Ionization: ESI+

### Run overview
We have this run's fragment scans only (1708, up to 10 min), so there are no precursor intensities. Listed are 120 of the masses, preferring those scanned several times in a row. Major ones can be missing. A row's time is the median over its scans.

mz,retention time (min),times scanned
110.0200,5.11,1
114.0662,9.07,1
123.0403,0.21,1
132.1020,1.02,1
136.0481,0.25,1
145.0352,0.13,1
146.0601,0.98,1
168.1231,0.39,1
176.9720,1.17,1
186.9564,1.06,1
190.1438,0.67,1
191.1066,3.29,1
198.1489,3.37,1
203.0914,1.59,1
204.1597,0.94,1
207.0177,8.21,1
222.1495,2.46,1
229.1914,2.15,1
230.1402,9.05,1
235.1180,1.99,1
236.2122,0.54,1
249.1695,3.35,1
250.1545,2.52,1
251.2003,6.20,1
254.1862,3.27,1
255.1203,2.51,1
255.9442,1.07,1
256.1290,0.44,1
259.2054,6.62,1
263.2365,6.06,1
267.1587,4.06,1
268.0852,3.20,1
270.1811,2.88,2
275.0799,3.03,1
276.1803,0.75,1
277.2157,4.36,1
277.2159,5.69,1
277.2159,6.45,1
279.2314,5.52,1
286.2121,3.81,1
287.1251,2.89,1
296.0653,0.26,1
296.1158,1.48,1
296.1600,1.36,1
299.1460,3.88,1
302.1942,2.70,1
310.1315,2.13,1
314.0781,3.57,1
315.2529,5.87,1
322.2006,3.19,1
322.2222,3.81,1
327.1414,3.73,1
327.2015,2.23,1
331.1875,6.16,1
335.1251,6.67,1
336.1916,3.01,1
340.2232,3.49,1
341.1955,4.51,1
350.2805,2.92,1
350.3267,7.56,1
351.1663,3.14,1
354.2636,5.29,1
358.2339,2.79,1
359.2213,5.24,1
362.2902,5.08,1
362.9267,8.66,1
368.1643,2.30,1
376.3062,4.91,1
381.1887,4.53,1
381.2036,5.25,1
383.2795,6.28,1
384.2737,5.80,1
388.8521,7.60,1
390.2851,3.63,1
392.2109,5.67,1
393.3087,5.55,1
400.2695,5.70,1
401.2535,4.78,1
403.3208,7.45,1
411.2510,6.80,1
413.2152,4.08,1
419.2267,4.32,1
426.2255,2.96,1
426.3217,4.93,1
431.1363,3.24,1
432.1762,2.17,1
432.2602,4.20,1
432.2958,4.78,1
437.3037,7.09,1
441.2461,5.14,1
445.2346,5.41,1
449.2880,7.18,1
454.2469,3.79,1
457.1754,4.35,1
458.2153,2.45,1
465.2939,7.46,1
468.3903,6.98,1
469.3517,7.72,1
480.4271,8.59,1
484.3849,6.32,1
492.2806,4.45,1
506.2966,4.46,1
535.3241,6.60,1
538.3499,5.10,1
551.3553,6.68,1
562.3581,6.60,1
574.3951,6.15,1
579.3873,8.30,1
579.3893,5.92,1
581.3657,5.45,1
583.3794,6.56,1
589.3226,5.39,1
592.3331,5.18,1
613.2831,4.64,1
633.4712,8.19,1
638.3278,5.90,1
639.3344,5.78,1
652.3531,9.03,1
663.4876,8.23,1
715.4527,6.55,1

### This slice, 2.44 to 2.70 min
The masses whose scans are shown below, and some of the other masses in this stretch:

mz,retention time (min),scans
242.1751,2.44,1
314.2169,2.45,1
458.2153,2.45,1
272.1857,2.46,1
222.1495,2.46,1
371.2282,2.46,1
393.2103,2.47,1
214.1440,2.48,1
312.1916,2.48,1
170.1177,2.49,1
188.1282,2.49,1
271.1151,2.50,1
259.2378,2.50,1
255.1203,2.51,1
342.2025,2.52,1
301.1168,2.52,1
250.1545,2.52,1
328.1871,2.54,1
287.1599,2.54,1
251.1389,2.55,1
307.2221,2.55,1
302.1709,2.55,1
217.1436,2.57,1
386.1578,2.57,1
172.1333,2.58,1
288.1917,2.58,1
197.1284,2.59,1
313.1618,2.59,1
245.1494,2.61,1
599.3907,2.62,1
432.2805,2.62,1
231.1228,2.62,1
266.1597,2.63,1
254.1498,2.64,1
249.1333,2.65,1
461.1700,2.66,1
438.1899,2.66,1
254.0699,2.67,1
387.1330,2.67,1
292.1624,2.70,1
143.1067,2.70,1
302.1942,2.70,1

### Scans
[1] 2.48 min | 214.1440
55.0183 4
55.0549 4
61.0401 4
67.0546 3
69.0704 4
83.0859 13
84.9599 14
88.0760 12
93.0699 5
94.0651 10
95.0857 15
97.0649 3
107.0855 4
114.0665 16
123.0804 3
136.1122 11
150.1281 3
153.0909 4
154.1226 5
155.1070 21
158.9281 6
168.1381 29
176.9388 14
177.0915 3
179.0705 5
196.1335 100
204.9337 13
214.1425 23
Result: Composition C11H20NO3+; not identified further.
Peaks:
- m/z 83.0859 C6H11+
- m/z 88.0760 C4H10NO+
- m/z 93.0699 C7H9+
- m/z 94.0651 C6H8N+
- m/z 95.0857 C7H11+
- m/z 136.1122 C9H14N+ (C2H6O3 lost)
- m/z 154.1226 C9H16NO+ (C2H4O2 lost)
- m/z 155.1070 C9H15O2+ (C2H5NO lost)
- m/z 168.1381 C10H18NO+ (CH2O2 lost)
- m/z 196.1335 C11H18NO2+ (H2O lost)
- m/z 214.1425 precursor

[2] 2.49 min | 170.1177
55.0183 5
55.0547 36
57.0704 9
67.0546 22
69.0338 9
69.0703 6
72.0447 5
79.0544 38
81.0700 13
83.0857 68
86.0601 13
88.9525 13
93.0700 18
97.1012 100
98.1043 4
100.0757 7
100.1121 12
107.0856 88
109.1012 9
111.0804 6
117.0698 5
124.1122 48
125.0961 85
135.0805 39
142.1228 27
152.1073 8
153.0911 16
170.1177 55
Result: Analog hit: Azelaic acid | O=C(O)CCCCCCCC(=O)O | [M+H-H2O]+ | delta -0.9840 | +HN -O. Ion formula C9H16NO2+. The link is tentative.
Peaks:
- m/z 55.0183 C3H3O+
- m/z 55.0547 C4H7+
- m/z 67.0546 C5H7+
- m/z 69.0338 C4H5O+
- m/z 69.0703 C5H9+
- m/z 72.0447 C3H6NO+ (C6H10O lost)
- m/z 79.0544 C6H7+ (C3H9NO2 lost)
- m/z 81.0700 C6H9+ (C3H7NO2 lost)
- m/z 83.0857 C6H11+ (C3H5NO2 lost)
- m/z 93.0700 C7H9+ (C2H7NO2 lost)
- m/z 97.1012 C7H13+ (C2H3NO2 lost)
- m/z 100.1121 C6H14N+ (C3H2O2 lost)
- m/z 107.0856 C8H11+ (CH5NO2 lost)
- m/z 111.0804 C7H11O+ (C2H5NO lost)
- m/z 124.1122 C8H14N+ (CH2O2 lost)
- m/z 125.0961 C8H13O+ (CH3NO lost)
- m/z 135.0805 C9H11O+ (H2O + NH3 lost)
- m/z 152.1073 C9H14NO+ (H2O lost)
- m/z 153.0911 C9H13O2+ (NH3 lost)
- m/z 170.1177 precursor

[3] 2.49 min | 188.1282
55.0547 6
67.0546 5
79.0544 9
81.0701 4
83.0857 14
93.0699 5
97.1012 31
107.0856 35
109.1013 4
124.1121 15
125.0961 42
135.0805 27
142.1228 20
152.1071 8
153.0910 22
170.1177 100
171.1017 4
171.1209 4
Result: Tentatively 9-amino-9-oxononanoic acid, NC(=O)CCCCCCCC(=O)O (C9H17NO3, [M+H]+). Class: Fatty Acyls.
Peaks:
- m/z 55.0547 C4H7+
- m/z 67.0546 C5H7+
- m/z 79.0544 C6H7+
- m/z 83.0857 C6H11+
- m/z 93.0699 C7H9+
- m/z 97.1012 C7H13+ (C2H5NO3 lost)
- m/z 107.0856 C8H11+
- m/z 124.1121 C8H14N+ (CH2O2 + H2O lost)
- m/z 125.0961 C8H13O+ (CH5NO2 lost)
- m/z 135.0805 C9H11O+ (2 H2O + NH3 lost)
- m/z 142.1228 C8H16NO+ (CH2O2 lost)
- m/z 152.1071 C9H14NO+ (2 H2O lost)
- m/z 153.0910 C9H13O2+ (H2O + NH3 lost)
- m/z 170.1177 C9H16NO2+ (H2O lost)
- m/z 171.1017 C9H15O3+ (NH3 lost)
Ranked candidates for C9H17NO3 [M+H]+:
- 9-amino-9-oxononanoic acid, NC(=O)CCCCCCCC(=O)O, p=53%
- 8-amino-7-oxononanoic acid, CC(N)C(=O)CCCCCC(=O)O, p=7%
- 8-amino-2-methyl-8-oxooctanoic acid, CC(CCCCCC(N)=O)C(=O)O, p=5%
- none of these, p=35%

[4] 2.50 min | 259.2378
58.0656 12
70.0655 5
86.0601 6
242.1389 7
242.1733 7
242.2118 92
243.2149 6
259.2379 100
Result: Composition C14H31N2O2+; not identified further.
Peaks:
- m/z 58.0656 C3H8N+
- m/z 70.0655 C4H8N+
- m/z 86.0601 C4H8NO+
- m/z 242.2118 C14H28NO2+ (NH3 lost)
- m/z 259.2379 precursor
Ranked candidates for C14H27NO2 [M+NH4]+:
- N-Decanoylmorpholine, CCCCCCCCCC(=O)N1CCOCC1, p=10%
- none of these, p=90%

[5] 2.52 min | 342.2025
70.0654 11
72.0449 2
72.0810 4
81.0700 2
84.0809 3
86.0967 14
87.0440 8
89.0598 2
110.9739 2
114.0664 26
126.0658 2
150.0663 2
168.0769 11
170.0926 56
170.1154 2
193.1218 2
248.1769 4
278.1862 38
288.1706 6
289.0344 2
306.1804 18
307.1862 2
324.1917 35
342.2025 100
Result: Tentative composition C16H28N3O5+.
Peaks:
- m/z 70.0654 C4H8N+
- m/z 72.0810 C4H10N+
- m/z 84.0809 C5H10N+
- m/z 86.0967 C5H12N+
- m/z 87.0440 C4H7O2+
- m/z 89.0598 C4H9O2+
- m/z 114.0664 C4H8N3O+
- m/z 168.0769 C7H10N3O2+
- m/z 170.0926 C7H12N3O2+
- m/z 248.1769 C14H22N3O+ (C2H6O4 lost)
- m/z 278.1862 C15H24N3O2+ (CH2O2 + H2O lost)
- m/z 288.1706 C16H22N3O2+ (3 H2O lost)
- m/z 306.1804 C16H24N3O3+ (2 H2O lost)
- m/z 324.1917 C16H26N3O4+ (H2O lost)
- m/z 342.2025 precursor

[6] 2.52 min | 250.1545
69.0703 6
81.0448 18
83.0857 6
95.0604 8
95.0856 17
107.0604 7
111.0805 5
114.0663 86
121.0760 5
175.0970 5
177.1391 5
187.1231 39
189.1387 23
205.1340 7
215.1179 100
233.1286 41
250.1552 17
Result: Tentative composition C13H20N3O2+.
Peaks:
- m/z 69.0703 C5H9+
- m/z 81.0448 C4H5N2+
- m/z 83.0857 C6H11+
- m/z 95.0604 C5H7N2+
- m/z 95.0856 C7H11+
- m/z 107.0604 C6H7N2+
- m/z 111.0805 C7H11O+
- m/z 114.0663 C4H8N3O+
- m/z 121.0760 C7H9N2+
- m/z 177.1391 C11H17N2+ (C2H3NO2 lost)
- m/z 187.1231 C12H15N2+ (CH5NO2 lost)
- m/z 189.1387 C12H17N2+ (CH3NO2 lost)
- m/z 205.1340 C12H17N2O+ (CH3NO lost)
- m/z 215.1179 C13H15N2O+ (H2O + NH3 lost)
- m/z 233.1286 C13H17N2O2+ (NH3 lost)
- m/z 250.1552 precursor

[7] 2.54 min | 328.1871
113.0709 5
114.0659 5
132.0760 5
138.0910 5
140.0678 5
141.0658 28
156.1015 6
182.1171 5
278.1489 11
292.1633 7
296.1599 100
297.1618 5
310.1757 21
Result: Candidate ion formulas, none certain: C15H26N3O5+, score 0.88. If right, neutral C15H25N3O5, [M+H]+. If C15H26N3O5+: fragments: 310.1757 C15H24N3O4+, 296.1599 C14H22N3O4+, 278.1489 C14H20N3O3+, 182.1171 C10H16NO2+, 156.1015 C8H14NO2+, 141.0658 C6H9N2O2+, 138.0910 C8H12NO+, 132.0760 C4H10N3O2+, 114.0659 C4H8N3O+, 113.0709 C5H9N2O+. Mass differences fit H2O to 310.1757.

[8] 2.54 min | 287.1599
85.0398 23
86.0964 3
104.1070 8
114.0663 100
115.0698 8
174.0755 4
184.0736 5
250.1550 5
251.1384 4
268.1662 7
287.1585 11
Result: By mass alone: 114.0663 C4H8N3O+, 104.1070 C5H14NO+, 85.0398 C3H5N2O+.

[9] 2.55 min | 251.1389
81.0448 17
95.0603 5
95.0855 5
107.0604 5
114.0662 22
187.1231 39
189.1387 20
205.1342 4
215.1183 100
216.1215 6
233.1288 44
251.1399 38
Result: Ion C13H19N2O3+, likely [M+H]+ of C13H18N2O3; structure open.
Peaks:
- m/z 81.0448 C4H5N2+
- m/z 95.0603 C5H7N2+
- m/z 95.0855 C7H11+
- m/z 107.0604 C6H7N2+
- m/z 187.1231 C12H15N2+ (CH2O2 + H2O lost)
- m/z 189.1387 C12H17N2+ (CH2O3 lost)
- m/z 205.1342 C12H17N2O+ (CH2O2 lost)
- m/z 215.1183 C13H15N2O+ (2 H2O lost)
- m/z 233.1288 C13H17N2O2+ (H2O lost)
- m/z 251.1399 precursor

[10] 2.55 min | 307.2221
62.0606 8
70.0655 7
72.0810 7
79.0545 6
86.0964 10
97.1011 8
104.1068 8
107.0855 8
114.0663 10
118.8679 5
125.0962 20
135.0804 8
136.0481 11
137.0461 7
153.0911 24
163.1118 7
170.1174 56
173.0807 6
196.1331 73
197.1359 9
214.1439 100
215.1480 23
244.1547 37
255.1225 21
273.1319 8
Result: By mass alone: 107.0855 C8H11+, 104.1068 C5H14NO+, 97.1011 C7H13+, 86.0964 C5H12N+, 79.0545 C6H7+, 72.0810 C4H10N+, 70.0655 C4H8N+, 62.0606 C2H8NO+.

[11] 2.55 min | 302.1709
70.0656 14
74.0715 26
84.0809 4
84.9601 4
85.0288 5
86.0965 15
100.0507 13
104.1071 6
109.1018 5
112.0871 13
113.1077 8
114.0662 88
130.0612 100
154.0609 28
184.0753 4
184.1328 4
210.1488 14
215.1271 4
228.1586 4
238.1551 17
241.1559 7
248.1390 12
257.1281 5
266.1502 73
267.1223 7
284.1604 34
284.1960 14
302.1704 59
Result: Ion C13H24N3O5+, likely [M+H]+ of C13H23N3O5; structure open.
Peaks:
- m/z 70.0656 C4H8N+
- m/z 85.0288 C4H5O2+
- m/z 86.0965 C5H12N+
- m/z 100.0507 C3H6N3O+
- m/z 104.1071 C5H14NO+
- m/z 109.1018 C8H13+
- m/z 112.0871 C5H10N3+
- m/z 113.1077 C6H13N2+
- m/z 114.0662 C4H8N3O+
- m/z 130.0612 C4H8N3O2+
- m/z 154.0609 C6H8N3O2+
- m/z 184.1328 C10H18NO2+
- m/z 210.1488 C12H20NO2+ (CH4N2O3 lost)
- m/z 238.1551 C12H20N3O2+ (CH2O2 + H2O lost)
- m/z 241.1559 C12H21N2O3+ (CH3NO2 lost)
- m/z 248.1390 C13H18N3O2+ (3 H2O lost)
- m/z 266.1502 C13H20N3O3+ (2 H2O lost)
- m/z 284.1604 C13H22N3O4+ (H2O lost)
- m/z 302.1704 precursor

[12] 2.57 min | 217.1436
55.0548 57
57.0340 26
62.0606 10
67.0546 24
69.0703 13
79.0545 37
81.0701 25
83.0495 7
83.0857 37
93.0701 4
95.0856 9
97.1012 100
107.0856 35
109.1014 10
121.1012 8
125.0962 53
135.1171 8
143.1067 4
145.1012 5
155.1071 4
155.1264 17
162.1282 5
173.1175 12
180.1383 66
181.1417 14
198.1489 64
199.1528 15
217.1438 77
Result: Tentatively the lipid MG 8:1 (C11H20O4, [M+H]+).
Peaks:
- m/z 55.0548 C4H7+
- m/z 57.0340 C3H5O+
- m/z 67.0546 C5H7+
- m/z 69.0703 C5H9+
- m/z 79.0545 C6H7+
- m/z 81.0701 C6H9+
- m/z 83.0495 C5H7O+
- m/z 83.0857 C6H11+
- m/z 95.0856 C7H11+
- m/z 97.1012 C7H13+
- m/z 107.0856 C8H11+
- m/z 109.1014 C8H13+
- m/z 121.1012 C9H13+
- m/z 125.0962 C8H13O+ (C3H8O3 lost)
- m/z 135.1171 C10H15+
- m/z 143.1067 C8H15O2+ (C3H6O2 lost)
- m/z 145.1012 C11H13+
- m/z 155.1071 C9H15O2+ (C2H6O2 lost)
- m/z 173.1175 C9H17O3+ (C2H4O lost)
- m/z 217.1438 precursor

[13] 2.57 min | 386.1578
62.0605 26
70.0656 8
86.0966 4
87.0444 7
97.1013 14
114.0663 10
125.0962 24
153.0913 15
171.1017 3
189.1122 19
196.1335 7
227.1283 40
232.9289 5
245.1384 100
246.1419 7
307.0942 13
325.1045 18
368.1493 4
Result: Tentatively the lipid LPE 9:1;O2 (C14H28NO9P, [M+H]+).
Peaks:
- m/z 62.0605 C2H8NO+
- m/z 70.0656 C4H8N+
- m/z 87.0444 C4H7O2+
- m/z 97.1013 C7H13+
- m/z 125.0962 C8H13O+
- m/z 153.0913 C9H13O2+
- m/z 189.1122 C9H17O4+
- m/z 196.1335 C11H18NO2+
- m/z 227.1283 C12H19O4+
- m/z 245.1384 C12H21O5+
- m/z 307.0942 C12H20O7P+
- m/z 325.1045 C12H22O8P+ (C2H7NO lost)

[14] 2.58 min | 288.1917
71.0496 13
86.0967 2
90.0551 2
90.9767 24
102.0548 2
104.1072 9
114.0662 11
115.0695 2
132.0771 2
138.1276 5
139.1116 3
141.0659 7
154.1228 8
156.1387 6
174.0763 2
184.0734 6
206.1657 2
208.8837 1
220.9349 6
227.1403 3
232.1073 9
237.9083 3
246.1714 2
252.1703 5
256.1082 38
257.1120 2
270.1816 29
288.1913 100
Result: Mass differences fit H2O to 270.1816, 2 H2O to 252.1703. By mass alone: 156.1387 C9H18NO+, 154.1228 C9H16NO+, 141.0659 C6H9N2O2+, 138.1276 C9H16N+, 114.0662 C4H8N3O+, 104.1072 C5H14NO+, 90.0551 C3H8NO2+, 86.0967 C5H12N+, 71.0496 C4H7O+. Often a marker: 104.1072 (choline); isomers are possible.

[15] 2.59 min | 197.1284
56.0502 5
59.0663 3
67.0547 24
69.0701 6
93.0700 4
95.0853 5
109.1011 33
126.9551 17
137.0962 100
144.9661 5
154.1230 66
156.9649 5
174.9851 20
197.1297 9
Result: Ion C10H17N2O2+, likely [M+H]+ of C10H16N2O2; structure open.
Peaks:
- m/z 56.0502 C3H6N+
- m/z 67.0547 C5H7+
- m/z 69.0701 C5H9+
- m/z 93.0700 C7H9+
- m/z 95.0853 C7H11+
- m/z 109.1011 C8H13+ (C2H4N2O2 lost)
- m/z 137.0962 C9H13O+ (CH4N2O lost)
- m/z 154.1230 C9H16NO+ (HNCO lost)
- m/z 197.1297 precursor

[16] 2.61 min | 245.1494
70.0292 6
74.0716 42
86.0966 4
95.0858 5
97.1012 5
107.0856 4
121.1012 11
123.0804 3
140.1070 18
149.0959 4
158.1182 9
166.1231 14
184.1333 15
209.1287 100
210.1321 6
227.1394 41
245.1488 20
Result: Ion C11H21N2O4+, likely [M+H]+ of C11H20N2O4; structure open.
Peaks:
- m/z 70.0292 C3H4NO+
- m/z 95.0858 C7H11+
- m/z 97.1012 C7H13+
- m/z 121.1012 C9H13+
- m/z 140.1070 C8H14NO+
- m/z 158.1182 C8H16NO2+ (C3H5NO2 lost)
- m/z 166.1231 C10H16NO+ (CH5NO3 lost)
- m/z 184.1333 C10H18NO2+ (CH3NO2 lost)
- m/z 209.1287 C11H17N2O2+ (2 H2O lost)
- m/z 227.1394 C11H19N2O3+ (H2O lost)
- m/z 245.1488 precursor

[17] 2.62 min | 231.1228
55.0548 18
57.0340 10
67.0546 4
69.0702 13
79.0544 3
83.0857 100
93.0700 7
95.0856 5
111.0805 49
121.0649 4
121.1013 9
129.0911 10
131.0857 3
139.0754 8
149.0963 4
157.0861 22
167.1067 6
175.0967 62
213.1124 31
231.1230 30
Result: Composition C11H19O5+; not identified further.
Peaks:
- m/z 55.0548 C4H7+
- m/z 57.0340 C3H5O+
- m/z 69.0702 C5H9+
- m/z 83.0857 C6H11+
- m/z 93.0700 C7H9+
- m/z 95.0856 C7H11+
- m/z 111.0805 C7H11O+
- m/z 121.0649 C8H9O+
- m/z 121.1013 C9H13+
- m/z 129.0911 C7H13O2+
- m/z 139.0754 C8H11O2+ (C3H8O3 lost)
- m/z 149.0963 C10H13O+
- m/z 157.0861 C8H13O3+ (C3H6O2 lost)
- m/z 167.1067 C10H15O2+ (CH2O2 + H2O lost)
- m/z 175.0967 C8H15O4+ (C3H4O lost)
- m/z 213.1124 C11H17O4+ (H2O lost)
- m/z 231.1230 precursor

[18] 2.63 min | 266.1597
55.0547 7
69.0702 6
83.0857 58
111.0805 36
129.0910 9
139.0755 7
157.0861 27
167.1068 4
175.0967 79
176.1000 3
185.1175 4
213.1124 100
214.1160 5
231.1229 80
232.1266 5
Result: Tentatively the lipid MG 8:1;O2 (C11H20O6, [M+NH4]+).
Peaks:
- m/z 55.0547 C4H7+
- m/z 69.0702 C5H9+
- m/z 83.0857 C6H11+
- m/z 111.0805 C7H11O+
- m/z 129.0910 C7H13O2+
- m/z 139.0755 C8H11O2+
- m/z 157.0861 C8H13O3+
- m/z 167.1068 C10H15O2+
- m/z 175.0967 C8H15O4+ (C3H9NO2 lost)
- m/z 213.1124 C11H17O4+ (2 H2O + NH3 lost)
- m/z 231.1229 C11H19O5+ (H2O + NH3 lost)

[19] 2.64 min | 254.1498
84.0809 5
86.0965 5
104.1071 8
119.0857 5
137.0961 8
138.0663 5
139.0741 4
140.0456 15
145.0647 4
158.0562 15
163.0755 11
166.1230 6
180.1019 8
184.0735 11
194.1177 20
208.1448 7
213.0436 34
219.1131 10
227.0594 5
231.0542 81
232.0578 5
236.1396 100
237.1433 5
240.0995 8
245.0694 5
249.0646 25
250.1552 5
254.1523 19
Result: Tentative composition C12H20N3O3+.
Peaks:
- m/z 84.0809 C5H10N+
- m/z 86.0965 C5H12N+
- m/z 104.1071 C5H14NO+
- m/z 119.0857 C9H11+
- m/z 137.0961 C9H13O+
- m/z 138.0663 C6H8N3O+
- m/z 140.0456 C5H6N3O2+
- m/z 158.0562 C5H8N3O3+ (C7H12 lost)
- m/z 163.0755 C10H11O2+ (C2H9N3O lost)
- m/z 166.1230 C10H16NO+ (C2H4N2O2 lost)
- m/z 180.1019 C10H14NO2+ (C2H6N2O lost)
- m/z 194.1177 C11H16NO2+ (CH4N2O lost)
- m/z 208.1448 C11H18N3O+ (CH2O2 lost)
- m/z 219.1131 C12H15N2O2+ (H2O + NH3 lost)
- m/z 236.1396 C12H18N3O2+ (H2O lost)
- m/z 254.1523 precursor

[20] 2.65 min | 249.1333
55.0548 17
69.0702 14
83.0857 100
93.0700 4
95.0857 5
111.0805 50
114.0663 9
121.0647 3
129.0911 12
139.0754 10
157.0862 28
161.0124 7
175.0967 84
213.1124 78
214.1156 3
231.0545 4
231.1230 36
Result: Comes out with scan 18, and the two masses fit one molecule, C11H20O6, as [M+NH4]+ there and [M+H]+ here. Tentatively the lipid MG 8:1;O2 (C11H20O6, [M+H]+).
Peaks:
- m/z 55.0548 C4H7+
- m/z 69.0702 C5H9+
- m/z 83.0857 C6H11+
- m/z 93.0700 C7H9+
- m/z 95.0857 C7H11+
- m/z 111.0805 C7H11O+
- m/z 129.0911 C7H13O2+
- m/z 139.0754 C8H11O2+
- m/z 157.0862 C8H13O3+ (C3H8O3 lost)
- m/z 175.0967 C8H15O4+ (C3H6O2 lost)
- m/z 213.1124 C11H17O4+ (2 H2O lost)
- m/z 231.1230 C11H19O5+ (H2O lost)

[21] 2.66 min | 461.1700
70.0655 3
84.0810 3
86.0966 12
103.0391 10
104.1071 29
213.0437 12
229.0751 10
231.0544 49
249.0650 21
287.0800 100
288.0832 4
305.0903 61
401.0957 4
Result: Candidate ion formulas, none certain: C26H25N2O6+, score 0.52. If right, neutral C26H24N2O6, [M+H]+. If C26H25N2O6+: fragment formulas: 249.0650 C15H9N2O2+, 229.0751 C16H9N2+, 104.1071 C5H14NO+, 103.0391 C4H7O3+, 86.0966 C5H12N+.

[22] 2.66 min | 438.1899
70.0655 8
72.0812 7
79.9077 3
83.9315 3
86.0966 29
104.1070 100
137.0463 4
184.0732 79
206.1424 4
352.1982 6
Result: By mass alone: 104.1070 C5H14NO+, 86.0966 C5H12N+, 72.0812 C4H10N+, 70.0655 C4H8N+. Often a marker: 104.1070 (choline); isomers are possible.

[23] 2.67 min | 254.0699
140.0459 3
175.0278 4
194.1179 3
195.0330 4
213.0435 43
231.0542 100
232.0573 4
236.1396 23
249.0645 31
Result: Reads as metal adduct ion.

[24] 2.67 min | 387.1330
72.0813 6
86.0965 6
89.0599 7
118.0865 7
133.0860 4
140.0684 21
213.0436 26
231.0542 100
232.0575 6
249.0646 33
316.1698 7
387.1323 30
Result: Candidate ion formulas, none certain: C15H23N4O6S+, score 0.09. By mass alone: 118.0865 C5H12NO2+, 89.0599 C4H9O2+, 86.0965 C5H12N+, 72.0813 C4H10N+.

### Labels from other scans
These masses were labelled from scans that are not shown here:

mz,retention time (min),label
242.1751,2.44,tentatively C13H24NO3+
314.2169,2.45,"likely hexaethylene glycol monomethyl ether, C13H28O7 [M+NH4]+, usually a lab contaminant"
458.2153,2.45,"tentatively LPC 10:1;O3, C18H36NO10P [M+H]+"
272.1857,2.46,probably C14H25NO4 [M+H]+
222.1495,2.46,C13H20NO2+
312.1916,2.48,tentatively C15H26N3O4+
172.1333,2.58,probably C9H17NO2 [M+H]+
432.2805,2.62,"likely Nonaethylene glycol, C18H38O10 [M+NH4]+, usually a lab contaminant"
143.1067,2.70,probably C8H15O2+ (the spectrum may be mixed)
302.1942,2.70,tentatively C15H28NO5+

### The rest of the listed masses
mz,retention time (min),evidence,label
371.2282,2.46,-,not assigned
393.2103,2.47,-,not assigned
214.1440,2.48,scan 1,C11H20NO3+
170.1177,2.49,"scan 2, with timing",probably [M+H-H2O]+ of the molecule that gives 188.1282 (tentatively 9-amino-9-oxononanoic acid)
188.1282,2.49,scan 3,"tentatively 9-amino-9-oxononanoic acid, C9H17NO3 [M+H]+"
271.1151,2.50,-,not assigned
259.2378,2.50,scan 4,C14H31N2O2+
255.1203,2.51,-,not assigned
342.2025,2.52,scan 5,tentatively C16H28N3O5+
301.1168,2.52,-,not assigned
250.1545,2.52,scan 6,tentatively C13H20N3O2+
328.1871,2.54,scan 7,not assigned
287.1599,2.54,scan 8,not assigned
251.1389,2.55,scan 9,probably C13H18N2O3 [M+H]+
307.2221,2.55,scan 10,not assigned
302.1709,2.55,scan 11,probably C13H23N3O5 [M+H]+
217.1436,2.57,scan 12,"tentatively MG 8:1, C11H20O4 [M+H]+"
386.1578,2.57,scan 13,"tentatively LPE 9:1;O2, C14H28NO9P [M+H]+"
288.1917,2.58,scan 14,not assigned
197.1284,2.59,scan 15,probably C10H16N2O2 [M+H]+
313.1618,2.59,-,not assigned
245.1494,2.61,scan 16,probably C11H20N2O4 [M+H]+
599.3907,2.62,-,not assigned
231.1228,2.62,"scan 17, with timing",probably [M+H-H2O]+ of the molecule that gives 249.1333 (tentatively MG 8:1;O2)
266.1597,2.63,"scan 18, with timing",probably [M+NH4]+ of the molecule that gives 249.1333 (tentatively MG 8:1;O2)
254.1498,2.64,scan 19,tentatively C12H20N3O3+
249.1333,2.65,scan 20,"tentatively MG 8:1;O2, C11H20O6 [M+H]+"
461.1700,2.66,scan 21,not assigned
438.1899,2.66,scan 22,not assigned
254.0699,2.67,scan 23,probably a metal adduct ion
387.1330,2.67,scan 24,not assigned
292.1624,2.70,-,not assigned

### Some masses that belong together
- At 2.49 min, 2 masses probably come from one molecule, tentatively 9-amino-9-oxononanoic acid (C9H17NO3): 188.1282 [M+H]+ and 170.1177 [M+H-H2O]+.
- At 2.65 min, 3 masses probably come from one molecule, tentatively MG 8:1;O2 (C11H20O6): 249.1333 [M+H]+, 266.1597 [M+NH4]+ and 231.1228 [M+H-H2O]+.